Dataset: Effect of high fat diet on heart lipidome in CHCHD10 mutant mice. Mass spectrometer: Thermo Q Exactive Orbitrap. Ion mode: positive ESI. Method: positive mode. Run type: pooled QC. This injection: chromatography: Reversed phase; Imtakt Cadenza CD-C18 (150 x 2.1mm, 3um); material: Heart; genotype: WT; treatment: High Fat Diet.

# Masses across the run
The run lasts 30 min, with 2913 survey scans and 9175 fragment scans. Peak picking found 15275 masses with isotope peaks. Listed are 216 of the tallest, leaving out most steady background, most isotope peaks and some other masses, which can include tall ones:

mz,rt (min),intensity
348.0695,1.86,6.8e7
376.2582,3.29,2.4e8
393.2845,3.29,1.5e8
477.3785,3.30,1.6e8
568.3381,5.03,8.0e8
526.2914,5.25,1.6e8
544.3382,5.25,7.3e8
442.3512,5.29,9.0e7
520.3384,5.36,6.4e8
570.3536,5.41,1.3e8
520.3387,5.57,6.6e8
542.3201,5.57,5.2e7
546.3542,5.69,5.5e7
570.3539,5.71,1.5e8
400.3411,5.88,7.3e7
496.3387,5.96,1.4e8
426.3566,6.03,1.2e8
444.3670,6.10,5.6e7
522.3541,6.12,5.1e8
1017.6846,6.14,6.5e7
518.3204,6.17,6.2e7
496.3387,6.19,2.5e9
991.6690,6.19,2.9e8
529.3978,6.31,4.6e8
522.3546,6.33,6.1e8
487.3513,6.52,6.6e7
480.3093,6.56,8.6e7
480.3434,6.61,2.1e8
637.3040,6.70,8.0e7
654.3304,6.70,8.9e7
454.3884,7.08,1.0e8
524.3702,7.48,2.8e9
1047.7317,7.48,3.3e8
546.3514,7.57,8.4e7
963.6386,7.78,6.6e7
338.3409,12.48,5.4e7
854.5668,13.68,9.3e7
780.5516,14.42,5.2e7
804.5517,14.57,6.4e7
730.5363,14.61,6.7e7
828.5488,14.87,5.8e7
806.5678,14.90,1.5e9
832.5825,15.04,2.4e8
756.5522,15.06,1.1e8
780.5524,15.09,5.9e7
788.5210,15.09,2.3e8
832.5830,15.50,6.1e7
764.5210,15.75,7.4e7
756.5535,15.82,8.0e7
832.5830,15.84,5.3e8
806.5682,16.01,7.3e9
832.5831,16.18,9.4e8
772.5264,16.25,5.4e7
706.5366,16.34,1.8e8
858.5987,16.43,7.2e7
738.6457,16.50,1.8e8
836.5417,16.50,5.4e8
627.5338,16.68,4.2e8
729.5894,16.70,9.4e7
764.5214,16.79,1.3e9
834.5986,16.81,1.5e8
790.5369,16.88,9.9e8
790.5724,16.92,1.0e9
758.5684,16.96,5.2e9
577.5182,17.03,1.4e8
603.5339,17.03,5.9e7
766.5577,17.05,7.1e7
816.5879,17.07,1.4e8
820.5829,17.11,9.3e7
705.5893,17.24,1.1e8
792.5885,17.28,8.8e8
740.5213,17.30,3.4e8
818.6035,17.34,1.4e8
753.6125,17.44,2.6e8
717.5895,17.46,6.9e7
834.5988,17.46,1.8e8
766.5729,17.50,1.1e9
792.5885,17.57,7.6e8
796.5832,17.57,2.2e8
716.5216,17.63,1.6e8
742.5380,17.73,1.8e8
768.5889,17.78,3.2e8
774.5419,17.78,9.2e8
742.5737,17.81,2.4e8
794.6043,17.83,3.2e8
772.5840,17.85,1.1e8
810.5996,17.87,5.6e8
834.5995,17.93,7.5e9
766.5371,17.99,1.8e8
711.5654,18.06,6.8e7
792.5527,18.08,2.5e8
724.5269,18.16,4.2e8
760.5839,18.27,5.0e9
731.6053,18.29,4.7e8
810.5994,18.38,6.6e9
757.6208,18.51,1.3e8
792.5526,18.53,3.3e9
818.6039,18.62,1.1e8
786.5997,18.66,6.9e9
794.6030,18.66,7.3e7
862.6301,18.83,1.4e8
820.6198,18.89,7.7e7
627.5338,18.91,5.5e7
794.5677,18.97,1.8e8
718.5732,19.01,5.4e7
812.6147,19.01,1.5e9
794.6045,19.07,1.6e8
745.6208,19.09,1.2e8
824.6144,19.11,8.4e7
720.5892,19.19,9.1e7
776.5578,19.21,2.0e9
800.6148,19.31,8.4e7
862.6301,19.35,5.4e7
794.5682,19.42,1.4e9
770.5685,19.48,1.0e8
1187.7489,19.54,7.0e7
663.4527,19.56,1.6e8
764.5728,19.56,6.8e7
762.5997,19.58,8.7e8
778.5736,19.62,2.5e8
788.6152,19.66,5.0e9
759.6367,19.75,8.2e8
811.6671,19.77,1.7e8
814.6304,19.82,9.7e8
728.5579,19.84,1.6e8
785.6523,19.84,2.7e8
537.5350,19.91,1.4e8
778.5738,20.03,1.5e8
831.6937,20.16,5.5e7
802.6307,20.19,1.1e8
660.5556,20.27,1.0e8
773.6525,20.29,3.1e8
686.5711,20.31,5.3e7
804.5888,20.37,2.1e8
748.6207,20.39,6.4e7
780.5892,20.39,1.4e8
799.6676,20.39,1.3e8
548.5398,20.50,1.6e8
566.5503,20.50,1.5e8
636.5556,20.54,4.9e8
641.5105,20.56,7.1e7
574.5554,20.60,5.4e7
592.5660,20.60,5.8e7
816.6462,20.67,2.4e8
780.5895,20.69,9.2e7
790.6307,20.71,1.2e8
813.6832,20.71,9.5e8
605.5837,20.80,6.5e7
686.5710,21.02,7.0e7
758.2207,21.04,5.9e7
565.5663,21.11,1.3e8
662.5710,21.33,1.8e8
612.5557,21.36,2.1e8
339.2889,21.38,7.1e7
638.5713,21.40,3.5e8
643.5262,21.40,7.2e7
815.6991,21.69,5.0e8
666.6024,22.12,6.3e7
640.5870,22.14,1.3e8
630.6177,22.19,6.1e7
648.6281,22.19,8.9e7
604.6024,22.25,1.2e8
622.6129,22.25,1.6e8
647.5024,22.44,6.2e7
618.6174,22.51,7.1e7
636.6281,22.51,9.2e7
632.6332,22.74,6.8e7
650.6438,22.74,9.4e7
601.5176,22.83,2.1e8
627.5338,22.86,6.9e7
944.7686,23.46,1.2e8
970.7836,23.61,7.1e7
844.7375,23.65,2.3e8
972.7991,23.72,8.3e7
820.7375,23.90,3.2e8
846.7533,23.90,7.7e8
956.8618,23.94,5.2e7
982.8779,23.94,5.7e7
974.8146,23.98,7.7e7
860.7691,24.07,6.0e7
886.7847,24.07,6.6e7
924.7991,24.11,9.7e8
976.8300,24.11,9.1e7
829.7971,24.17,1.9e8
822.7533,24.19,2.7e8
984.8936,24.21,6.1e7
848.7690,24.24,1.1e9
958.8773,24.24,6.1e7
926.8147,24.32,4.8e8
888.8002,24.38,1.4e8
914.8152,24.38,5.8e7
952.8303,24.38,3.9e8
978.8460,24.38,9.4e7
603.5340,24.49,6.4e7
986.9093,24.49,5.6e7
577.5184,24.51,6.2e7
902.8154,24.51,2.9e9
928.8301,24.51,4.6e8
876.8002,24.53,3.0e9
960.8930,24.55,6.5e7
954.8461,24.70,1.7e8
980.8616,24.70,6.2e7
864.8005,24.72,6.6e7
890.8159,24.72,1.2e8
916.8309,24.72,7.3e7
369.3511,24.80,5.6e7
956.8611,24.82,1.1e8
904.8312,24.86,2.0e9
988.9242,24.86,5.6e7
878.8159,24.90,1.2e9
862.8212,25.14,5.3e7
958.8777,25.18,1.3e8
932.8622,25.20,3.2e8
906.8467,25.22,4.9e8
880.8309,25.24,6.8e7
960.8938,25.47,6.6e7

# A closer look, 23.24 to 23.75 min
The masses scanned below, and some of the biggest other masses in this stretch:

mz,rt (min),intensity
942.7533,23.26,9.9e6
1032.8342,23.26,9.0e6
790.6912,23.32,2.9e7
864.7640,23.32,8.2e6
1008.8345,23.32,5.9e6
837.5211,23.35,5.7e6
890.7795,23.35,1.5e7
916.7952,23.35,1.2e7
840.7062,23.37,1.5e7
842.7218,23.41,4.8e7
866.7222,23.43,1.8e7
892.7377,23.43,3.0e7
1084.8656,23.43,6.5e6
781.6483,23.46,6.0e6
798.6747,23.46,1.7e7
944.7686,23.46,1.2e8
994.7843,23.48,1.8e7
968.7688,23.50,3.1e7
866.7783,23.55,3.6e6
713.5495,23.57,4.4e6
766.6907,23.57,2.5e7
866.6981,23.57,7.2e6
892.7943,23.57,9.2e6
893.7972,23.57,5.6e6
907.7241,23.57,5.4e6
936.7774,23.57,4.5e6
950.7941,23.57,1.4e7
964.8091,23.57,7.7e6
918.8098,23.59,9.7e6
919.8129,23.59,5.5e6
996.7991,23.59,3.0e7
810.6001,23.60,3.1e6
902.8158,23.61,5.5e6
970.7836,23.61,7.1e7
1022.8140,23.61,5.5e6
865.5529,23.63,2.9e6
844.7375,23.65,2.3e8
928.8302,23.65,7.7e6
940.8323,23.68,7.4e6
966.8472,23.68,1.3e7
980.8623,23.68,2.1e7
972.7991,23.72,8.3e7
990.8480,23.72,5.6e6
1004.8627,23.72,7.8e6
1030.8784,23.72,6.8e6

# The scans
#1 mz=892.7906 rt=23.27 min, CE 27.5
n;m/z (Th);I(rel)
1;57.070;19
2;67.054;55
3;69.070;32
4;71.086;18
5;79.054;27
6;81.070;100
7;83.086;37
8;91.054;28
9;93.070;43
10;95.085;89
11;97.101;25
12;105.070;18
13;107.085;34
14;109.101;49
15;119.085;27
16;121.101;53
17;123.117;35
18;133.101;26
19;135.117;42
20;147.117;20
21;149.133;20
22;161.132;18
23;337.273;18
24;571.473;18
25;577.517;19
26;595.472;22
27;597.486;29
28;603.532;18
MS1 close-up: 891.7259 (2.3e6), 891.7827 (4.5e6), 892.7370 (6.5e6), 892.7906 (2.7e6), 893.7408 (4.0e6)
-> Ion formula probably C55H106NO7+. The spectrum may be mixed.
Peaks: m/z 603.532 C39H71O4+ | m/z 577.517 C37H69O4+ | m/z 337.273 C21H37O3+ | m/z 161.132 C12H17+ | m/z 149.133 C11H17+ | m/z 147.117 C11H15+ | m/z 135.117 C10H15+ | m/z 133.101 C10H13+ | m/z 123.117 C9H15+ | m/z 121.101 C9H13+ | m/z 119.085 C9H11+ | m/z 109.101 C8H13+ | m/z 107.085 C8H11+ | m/z 105.070 C8H9+ | m/z 97.101 C7H13+ | m/z 95.085 C7H11+ | m/z 93.070 C7H9+ | m/z 91.054 C7H7+ | m/z 83.086 C6H11+ | m/z 81.070 C6H9+ | m/z 79.054 C6H7+ | m/z 71.086 C5H11+ | m/z 69.070 C5H9+ | m/z 67.054 C5H7+ | m/z 57.070 C4H9+

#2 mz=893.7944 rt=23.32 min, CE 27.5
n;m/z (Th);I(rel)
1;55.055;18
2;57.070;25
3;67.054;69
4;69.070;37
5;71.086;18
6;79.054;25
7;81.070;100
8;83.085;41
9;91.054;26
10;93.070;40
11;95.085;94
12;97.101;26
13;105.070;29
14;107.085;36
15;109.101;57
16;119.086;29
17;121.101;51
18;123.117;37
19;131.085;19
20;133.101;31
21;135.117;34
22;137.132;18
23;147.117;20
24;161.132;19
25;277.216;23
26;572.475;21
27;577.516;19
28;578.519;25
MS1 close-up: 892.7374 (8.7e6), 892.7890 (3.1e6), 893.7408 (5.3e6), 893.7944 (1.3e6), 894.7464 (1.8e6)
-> Ion formula probably C55H106NO7+. The spectrum may be mixed.

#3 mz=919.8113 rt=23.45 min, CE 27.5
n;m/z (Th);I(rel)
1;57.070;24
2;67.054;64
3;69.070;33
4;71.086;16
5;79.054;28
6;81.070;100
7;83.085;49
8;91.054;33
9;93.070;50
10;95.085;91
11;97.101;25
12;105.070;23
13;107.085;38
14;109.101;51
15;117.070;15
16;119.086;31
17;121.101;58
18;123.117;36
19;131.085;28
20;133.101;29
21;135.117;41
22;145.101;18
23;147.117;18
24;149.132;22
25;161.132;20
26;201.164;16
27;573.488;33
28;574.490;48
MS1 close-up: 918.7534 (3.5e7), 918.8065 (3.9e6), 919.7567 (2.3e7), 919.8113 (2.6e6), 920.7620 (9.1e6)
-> Ion formula probably C57H108NO7+. The spectrum may be mixed.

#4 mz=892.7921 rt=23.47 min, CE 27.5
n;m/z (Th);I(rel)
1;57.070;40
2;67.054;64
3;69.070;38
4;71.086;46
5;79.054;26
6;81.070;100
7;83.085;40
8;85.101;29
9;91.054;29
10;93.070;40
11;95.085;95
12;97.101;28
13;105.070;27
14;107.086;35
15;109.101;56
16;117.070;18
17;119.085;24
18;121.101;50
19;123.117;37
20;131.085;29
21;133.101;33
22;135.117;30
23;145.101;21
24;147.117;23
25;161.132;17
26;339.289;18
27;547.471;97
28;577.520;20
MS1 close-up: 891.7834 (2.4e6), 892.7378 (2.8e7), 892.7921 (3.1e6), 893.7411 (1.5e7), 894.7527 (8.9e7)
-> Ion formula probably C55H106NO7+. The spectrum may be mixed.
Peaks: m/z 577.520 C37H69O4+ | m/z 547.471 C35H63O4+ | m/z 339.289 C21H39O3+ | m/z 161.132 C12H17+ | m/z 147.117 C11H15+ | m/z 145.101 C11H13+ | m/z 135.117 C10H15+ | m/z 133.101 C10H13+ | m/z 131.085 C10H11+ | m/z 123.117 C9H15+ | m/z 121.101 C9H13+ | m/z 119.085 C9H11+ | m/z 117.070 C9H9+ | m/z 109.101 C8H13+ | m/z 107.086 C8H11+ | m/z 105.070 C8H9+ | m/z 97.101 C7H13+ | m/z 95.085 C7H11+ | m/z 93.070 C7H9+ | m/z 91.054 C7H7+ | m/z 85.101 C6H13+ | m/z 83.085 C6H11+ | m/z 81.070 C6H9+ | m/z 79.054 C6H7+ | m/z 71.086 C5H11+ | m/z 69.070 C5H9+ | m/z 67.054 C5H7+ | m/z 57.070 C4H9+

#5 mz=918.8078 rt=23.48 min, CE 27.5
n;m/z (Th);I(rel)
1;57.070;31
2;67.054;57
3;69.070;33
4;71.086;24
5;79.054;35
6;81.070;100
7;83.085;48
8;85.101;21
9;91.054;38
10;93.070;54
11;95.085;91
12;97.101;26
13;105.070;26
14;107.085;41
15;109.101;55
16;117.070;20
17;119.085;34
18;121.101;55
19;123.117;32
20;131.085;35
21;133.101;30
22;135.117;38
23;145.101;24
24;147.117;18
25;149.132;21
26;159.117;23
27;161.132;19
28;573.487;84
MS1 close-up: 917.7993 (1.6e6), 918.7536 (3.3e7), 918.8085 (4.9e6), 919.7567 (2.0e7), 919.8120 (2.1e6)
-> Likely formula C57H104O7 ([M+NH4]+, ion C57H108NO7+). Estimated probability 0.78. The spectrum may be mixed.
Peaks: m/z 573.487 C37H65O4+ | m/z 161.132 C12H17+ | m/z 159.117 C12H15+ | m/z 149.132 C11H17+ | m/z 147.117 C11H15+ | m/z 145.101 C11H13+ | m/z 135.117 C10H15+ | m/z 133.101 C10H13+ | m/z 131.085 C10H11+ | m/z 123.117 C9H15+ | m/z 121.101 C9H13+ | m/z 119.085 C9H11+ | m/z 117.070 C9H9+ | m/z 109.101 C8H13+ | m/z 107.085 C8H11+ | m/z 105.070 C8H9+ | m/z 97.101 C7H13+ | m/z 95.085 C7H11+ | m/z 93.070 C7H9+ | m/z 91.054 C7H7+ | m/z 85.101 C6H13+ | m/z 83.085 C6H11+ | m/z 81.070 C6H9+ | m/z 79.054 C6H7+ | m/z 71.086 C5H11+ | m/z 69.070 C5H9+ | m/z 67.054 C5H7+ | m/z 57.070 C4H9+

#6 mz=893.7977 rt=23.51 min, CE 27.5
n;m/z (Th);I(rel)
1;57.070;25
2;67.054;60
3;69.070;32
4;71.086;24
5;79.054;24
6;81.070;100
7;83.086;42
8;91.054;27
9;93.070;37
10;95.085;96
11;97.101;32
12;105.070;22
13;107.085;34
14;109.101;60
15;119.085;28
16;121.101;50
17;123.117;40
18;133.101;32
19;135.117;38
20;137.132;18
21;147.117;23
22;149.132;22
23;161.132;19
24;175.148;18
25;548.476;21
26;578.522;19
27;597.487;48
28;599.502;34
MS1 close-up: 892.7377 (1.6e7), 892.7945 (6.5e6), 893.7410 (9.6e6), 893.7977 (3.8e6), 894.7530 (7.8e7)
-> Ion formula probably C55H106NO7+. The spectrum may be mixed.

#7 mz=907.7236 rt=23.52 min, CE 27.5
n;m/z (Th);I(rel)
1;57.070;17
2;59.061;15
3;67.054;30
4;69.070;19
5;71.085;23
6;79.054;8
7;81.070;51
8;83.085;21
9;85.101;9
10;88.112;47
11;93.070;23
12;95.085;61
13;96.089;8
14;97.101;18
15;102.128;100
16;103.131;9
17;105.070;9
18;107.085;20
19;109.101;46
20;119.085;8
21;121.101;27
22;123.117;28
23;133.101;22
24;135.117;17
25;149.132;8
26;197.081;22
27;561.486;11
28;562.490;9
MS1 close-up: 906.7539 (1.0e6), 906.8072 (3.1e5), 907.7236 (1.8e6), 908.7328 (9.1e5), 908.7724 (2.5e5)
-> Fragments with one fitting formula: 149.132 C11H17+, 135.117 C10H15+, 133.101 C10H13+, 123.117 C9H15+, 121.101 C9H13+, 119.085 C9H11+, 109.101 C8H13+, 107.085 C8H11+, 105.070 C8H9+, 102.128 C6H16N+, 97.101 C7H13+, 95.085 C7H11+, 93.070 C7H9+, 88.112 C5H14N+, 85.101 C6H13+, 83.085 C6H11+, 81.070 C6H9+, 79.054 C6H7+, 71.085 C5H11+, 69.070 C5H9+, 67.054 C5H7+, 59.061 C2H7N2+, 57.070 C4H9+.

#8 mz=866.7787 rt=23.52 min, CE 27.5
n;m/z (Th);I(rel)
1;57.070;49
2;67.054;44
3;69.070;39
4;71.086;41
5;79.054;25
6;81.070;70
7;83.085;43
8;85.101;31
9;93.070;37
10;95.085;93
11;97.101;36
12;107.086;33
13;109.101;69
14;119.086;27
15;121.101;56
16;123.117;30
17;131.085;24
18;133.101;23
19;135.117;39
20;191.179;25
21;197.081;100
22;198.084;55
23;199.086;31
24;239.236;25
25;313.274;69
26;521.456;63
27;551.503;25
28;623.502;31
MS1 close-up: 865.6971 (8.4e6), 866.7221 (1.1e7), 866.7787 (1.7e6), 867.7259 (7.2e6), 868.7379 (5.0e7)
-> Ion formula probably C53H104NO7+. The spectrum may be mixed.
Peaks: m/z 551.503 C35H67O4+ | m/z 521.456 C33H61O4+ | m/z 313.274 C19H37O3+ | m/z 239.236 C16H31O+ | m/z 197.081 C10H13O4+ | m/z 191.179 C14H23+ | m/z 135.117 C10H15+ | m/z 133.101 C10H13+ | m/z 131.085 C10H11+ | m/z 123.117 C9H15+ | m/z 121.101 C9H13+ | m/z 119.086 C9H11+ | m/z 109.101 C8H13+ | m/z 107.086 C8H11+ | m/z 97.101 C7H13+ | m/z 95.085 C7H11+ | m/z 93.070 C7H9+ | m/z 85.101 C6H13+ | m/z 83.085 C6H11+ | m/z 81.070 C6H9+ | m/z 79.054 C6H7+ | m/z 71.086 C5H11+ | m/z 69.070 C5H9+ | m/z 67.054 C5H7+ | m/z 57.070 C4H9+

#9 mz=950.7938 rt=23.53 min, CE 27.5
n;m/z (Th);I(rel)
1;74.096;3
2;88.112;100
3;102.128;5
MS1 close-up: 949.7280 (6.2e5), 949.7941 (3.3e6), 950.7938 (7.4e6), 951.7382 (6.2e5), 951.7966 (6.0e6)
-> Fragments with one fitting formula: 102.128 C6H16N+, 88.112 C5H14N+.

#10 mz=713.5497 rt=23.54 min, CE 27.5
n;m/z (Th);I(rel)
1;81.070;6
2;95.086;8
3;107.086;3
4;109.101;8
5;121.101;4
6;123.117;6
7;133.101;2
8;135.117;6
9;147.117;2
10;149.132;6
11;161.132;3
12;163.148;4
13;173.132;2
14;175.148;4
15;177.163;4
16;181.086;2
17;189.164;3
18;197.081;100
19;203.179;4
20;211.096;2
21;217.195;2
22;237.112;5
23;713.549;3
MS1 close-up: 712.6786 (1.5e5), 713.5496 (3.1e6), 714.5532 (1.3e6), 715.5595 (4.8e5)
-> Ion formula probably C48H73O4+. Estimated probability 0.55.
Peaks: m/z 713.549 precursor | m/z 237.112 C13H17O4+ | m/z 197.081 C10H13O4+ | m/z 177.163 C13H21+ | m/z 149.132 C11H17+ | m/z 135.117 C10H15+ | m/z 123.117 C9H15+ | m/z 121.101 C9H13+ | m/z 109.101 C8H13+ | m/z 95.086 C7H11+ | m/z 81.070 C6H9+

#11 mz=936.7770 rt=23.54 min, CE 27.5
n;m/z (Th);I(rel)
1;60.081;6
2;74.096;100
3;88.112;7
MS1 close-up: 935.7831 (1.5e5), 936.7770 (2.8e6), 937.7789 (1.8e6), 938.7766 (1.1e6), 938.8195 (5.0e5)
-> Fragments with one fitting formula: 88.112 C5H14N+, 74.096 C4H12N+, 60.081 C3H10N+.

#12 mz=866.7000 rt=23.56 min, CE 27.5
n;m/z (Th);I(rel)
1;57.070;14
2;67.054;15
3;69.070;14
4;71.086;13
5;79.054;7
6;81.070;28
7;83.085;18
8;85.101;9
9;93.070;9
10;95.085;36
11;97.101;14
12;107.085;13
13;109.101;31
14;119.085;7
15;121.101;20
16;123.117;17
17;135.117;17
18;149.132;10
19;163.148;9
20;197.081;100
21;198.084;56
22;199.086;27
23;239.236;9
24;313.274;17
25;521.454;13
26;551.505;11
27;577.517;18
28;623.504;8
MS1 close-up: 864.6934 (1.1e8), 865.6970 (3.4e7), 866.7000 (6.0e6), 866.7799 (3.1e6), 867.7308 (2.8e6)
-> Fragments with one fitting formula: 163.148 C12H19+, 149.132 C11H17+, 135.117 C10H15+, 123.117 C9H15+, 121.101 C9H13+, 119.085 C9H11+, 109.101 C8H13+, 107.085 C8H11+, 97.101 C7H13+, 95.085 C7H11+, 93.070 C7H9+, 85.101 C6H13+, 83.085 C6H11+, 81.070 C6H9+, 79.054 C6H7+, 71.086 C5H11+, 69.070 C5H9+, 67.054 C5H7+, 57.070 C4H9+.

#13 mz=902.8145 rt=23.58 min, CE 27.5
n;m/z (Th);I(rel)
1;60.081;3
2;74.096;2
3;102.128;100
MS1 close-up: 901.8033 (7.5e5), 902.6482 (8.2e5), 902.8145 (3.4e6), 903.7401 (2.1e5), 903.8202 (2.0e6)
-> The ion is C57H108NO6+. Estimated probability 1.00.

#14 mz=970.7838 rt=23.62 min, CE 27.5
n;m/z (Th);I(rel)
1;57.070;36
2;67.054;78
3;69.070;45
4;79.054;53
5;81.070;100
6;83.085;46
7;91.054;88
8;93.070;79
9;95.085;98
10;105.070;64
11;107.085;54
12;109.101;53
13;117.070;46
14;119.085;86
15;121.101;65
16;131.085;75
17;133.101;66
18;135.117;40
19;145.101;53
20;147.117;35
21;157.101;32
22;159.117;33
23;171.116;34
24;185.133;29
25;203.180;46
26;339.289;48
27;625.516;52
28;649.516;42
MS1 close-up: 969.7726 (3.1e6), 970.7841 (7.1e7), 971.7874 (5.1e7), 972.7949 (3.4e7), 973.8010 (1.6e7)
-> Ion formula probably C63H104NO6+.
Peaks: m/z 649.516 C43H69O4+ | m/z 625.516 C41H69O4+ | m/z 339.289 C21H39O3+ | m/z 203.180 C15H23+ | m/z 185.133 C14H17+ | m/z 171.116 C13H15+ | m/z 159.117 C12H15+ | m/z 157.101 C12H13+ | m/z 147.117 C11H15+ | m/z 145.101 C11H13+ | m/z 135.117 C10H15+ | m/z 133.101 C10H13+ | m/z 131.085 C10H11+ | m/z 121.101 C9H13+ | m/z 119.085 C9H11+ | m/z 117.070 C9H9+ | m/z 109.101 C8H13+ | m/z 107.085 C8H11+ | m/z 105.070 C8H9+ | m/z 95.085 C7H11+ | m/z 93.070 C7H9+ | m/z 91.054 C7H7+ | m/z 83.085 C6H11+ | m/z 81.070 C6H9+ | m/z 79.054 C6H7+ | m/z 69.070 C5H9+ | m/z 67.054 C5H7+ | m/z 57.070 C4H9+

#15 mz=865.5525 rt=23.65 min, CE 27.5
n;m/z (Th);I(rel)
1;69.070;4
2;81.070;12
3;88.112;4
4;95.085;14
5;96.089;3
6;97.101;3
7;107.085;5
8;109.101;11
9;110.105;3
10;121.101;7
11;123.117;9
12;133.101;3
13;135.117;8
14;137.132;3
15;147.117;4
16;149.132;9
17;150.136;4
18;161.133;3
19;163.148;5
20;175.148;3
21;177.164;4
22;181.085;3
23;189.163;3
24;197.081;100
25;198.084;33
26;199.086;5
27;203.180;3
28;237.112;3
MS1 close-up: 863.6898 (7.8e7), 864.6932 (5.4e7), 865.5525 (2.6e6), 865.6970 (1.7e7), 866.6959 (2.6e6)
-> Fragments with one fitting formula: 149.132 C11H17+, 135.117 C10H15+, 123.117 C9H15+, 121.101 C9H13+, 109.101 C8H13+, 107.085 C8H11+, 95.085 C7H11+, 81.070 C6H9+. The spectrum may be mixed.

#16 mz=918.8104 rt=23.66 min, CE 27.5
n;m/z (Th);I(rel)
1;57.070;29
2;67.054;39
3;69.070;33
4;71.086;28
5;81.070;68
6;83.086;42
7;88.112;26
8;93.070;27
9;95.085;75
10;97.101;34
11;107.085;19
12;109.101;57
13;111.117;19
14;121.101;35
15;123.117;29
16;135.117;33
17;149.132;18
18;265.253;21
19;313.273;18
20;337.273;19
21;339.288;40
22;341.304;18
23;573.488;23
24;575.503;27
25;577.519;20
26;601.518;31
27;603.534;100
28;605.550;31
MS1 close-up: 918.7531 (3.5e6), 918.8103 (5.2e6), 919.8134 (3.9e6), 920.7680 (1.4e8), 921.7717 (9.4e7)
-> Ion formula probably C57H108NO7+. Estimated probability 0.80.
Peaks: m/z 605.550 C39H73O4+ | m/z 603.534 C39H71O4+ | m/z 601.518 C39H69O4+ | m/z 577.519 C37H69O4+ | m/z 575.503 C37H67O4+ | m/z 573.488 C37H65O4+ | m/z 341.304 C21H41O3+ | m/z 339.288 C21H39O3+ | m/z 337.273 C21H37O3+ | m/z 313.273 C19H37O3+ | m/z 265.253 C18H33O+ | m/z 149.132 C11H17+ | m/z 135.117 C10H15+ | m/z 123.117 C9H15+ | m/z 121.101 C9H13+ | m/z 111.117 C8H15+ | m/z 109.101 C8H13+ | m/z 107.085 C8H11+ | m/z 97.101 C7H13+ | m/z 95.085 C7H11+ | m/z 93.070 C7H9+ | m/z 83.086 C6H11+ | m/z 81.070 C6H9+ | m/z 71.086 C5H11+ | m/z 69.070 C5H9+ | m/z 67.054 C5H7+ | m/z 57.070 C4H9+

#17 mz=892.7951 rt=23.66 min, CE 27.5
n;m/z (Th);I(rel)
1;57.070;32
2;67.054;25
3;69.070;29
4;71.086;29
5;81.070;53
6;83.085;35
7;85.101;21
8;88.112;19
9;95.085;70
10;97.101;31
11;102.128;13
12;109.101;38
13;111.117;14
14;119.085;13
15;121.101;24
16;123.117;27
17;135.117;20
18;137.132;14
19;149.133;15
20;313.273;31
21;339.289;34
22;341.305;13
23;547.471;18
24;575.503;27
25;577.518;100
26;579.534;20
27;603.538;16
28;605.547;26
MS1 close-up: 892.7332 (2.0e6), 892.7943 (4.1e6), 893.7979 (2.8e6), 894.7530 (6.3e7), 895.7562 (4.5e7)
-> Ion formula probably C55H106NO7+.
Peaks: m/z 579.534 C37H71O4+ | m/z 577.518 C37H69O4+ | m/z 575.503 C37H67O4+ | m/z 547.471 C35H63O4+ | m/z 341.305 C21H41O3+ | m/z 339.289 C21H39O3+ | m/z 313.273 C19H37O3+ | m/z 149.133 C11H17+ | m/z 137.132 C10H17+ | m/z 135.117 C10H15+ | m/z 123.117 C9H15+ | m/z 121.101 C9H13+ | m/z 119.085 C9H11+ | m/z 111.117 C8H15+ | m/z 109.101 C8H13+ | m/z 97.101 C7H13+ | m/z 95.085 C7H11+ | m/z 85.101 C6H13+ | m/z 83.085 C6H11+ | m/z 81.070 C6H9+ | m/z 71.086 C5H11+ | m/z 69.070 C5H9+ | m/z 67.054 C5H7+ | m/z 57.070 C4H9+

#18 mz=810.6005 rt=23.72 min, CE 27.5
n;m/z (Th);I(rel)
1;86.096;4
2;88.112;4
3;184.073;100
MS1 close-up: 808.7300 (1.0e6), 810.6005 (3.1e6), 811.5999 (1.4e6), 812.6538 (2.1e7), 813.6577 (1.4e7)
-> PC 38:4, C46H84NO8P, [M+H]+; phosphatidylcholine by its class-specific fragments.

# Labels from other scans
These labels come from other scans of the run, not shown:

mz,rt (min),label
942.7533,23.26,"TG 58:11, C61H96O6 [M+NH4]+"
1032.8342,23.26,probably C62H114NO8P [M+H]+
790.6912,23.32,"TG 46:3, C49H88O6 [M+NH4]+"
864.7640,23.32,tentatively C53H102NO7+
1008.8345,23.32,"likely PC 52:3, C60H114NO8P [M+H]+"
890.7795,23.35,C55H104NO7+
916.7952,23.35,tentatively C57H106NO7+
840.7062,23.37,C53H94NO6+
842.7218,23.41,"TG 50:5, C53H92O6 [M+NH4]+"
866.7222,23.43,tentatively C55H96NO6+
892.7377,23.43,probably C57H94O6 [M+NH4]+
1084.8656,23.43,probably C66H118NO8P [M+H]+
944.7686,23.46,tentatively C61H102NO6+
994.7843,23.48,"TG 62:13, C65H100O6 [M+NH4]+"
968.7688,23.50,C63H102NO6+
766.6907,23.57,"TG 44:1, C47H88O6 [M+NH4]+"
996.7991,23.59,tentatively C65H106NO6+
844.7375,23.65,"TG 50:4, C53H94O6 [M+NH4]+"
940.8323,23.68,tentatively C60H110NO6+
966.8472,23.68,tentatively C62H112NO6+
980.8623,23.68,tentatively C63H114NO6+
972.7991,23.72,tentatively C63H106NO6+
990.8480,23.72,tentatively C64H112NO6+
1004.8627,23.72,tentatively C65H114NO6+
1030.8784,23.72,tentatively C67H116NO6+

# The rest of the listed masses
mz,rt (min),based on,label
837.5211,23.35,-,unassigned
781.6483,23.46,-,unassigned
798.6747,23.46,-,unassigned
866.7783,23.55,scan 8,tentatively C53H104NO7+ (the spectrum may be mixed)
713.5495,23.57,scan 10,tentatively C48H73O4+
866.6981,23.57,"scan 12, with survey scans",probably an isotope peak of 863.6901
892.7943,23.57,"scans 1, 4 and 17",tentatively C55H106NO7+ (the spectrum may be mixed)
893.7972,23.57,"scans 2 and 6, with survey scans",probably an isotope peak of 892.7943
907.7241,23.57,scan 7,unassigned
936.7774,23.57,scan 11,unassigned
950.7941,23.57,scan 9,unassigned
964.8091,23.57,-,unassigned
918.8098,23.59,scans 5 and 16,probably C57H104O7 [M+NH4]+ (the spectrum may be mixed)
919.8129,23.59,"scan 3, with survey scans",probably an isotope peak of 918.8098
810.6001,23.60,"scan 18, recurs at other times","PC 38:4, C46H84NO8P [M+H]+ (perhaps background, or a peak's tail)"
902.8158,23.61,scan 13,C57H108NO6+
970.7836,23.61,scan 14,tentatively C63H104NO6+
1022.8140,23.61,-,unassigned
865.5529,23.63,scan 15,unassigned
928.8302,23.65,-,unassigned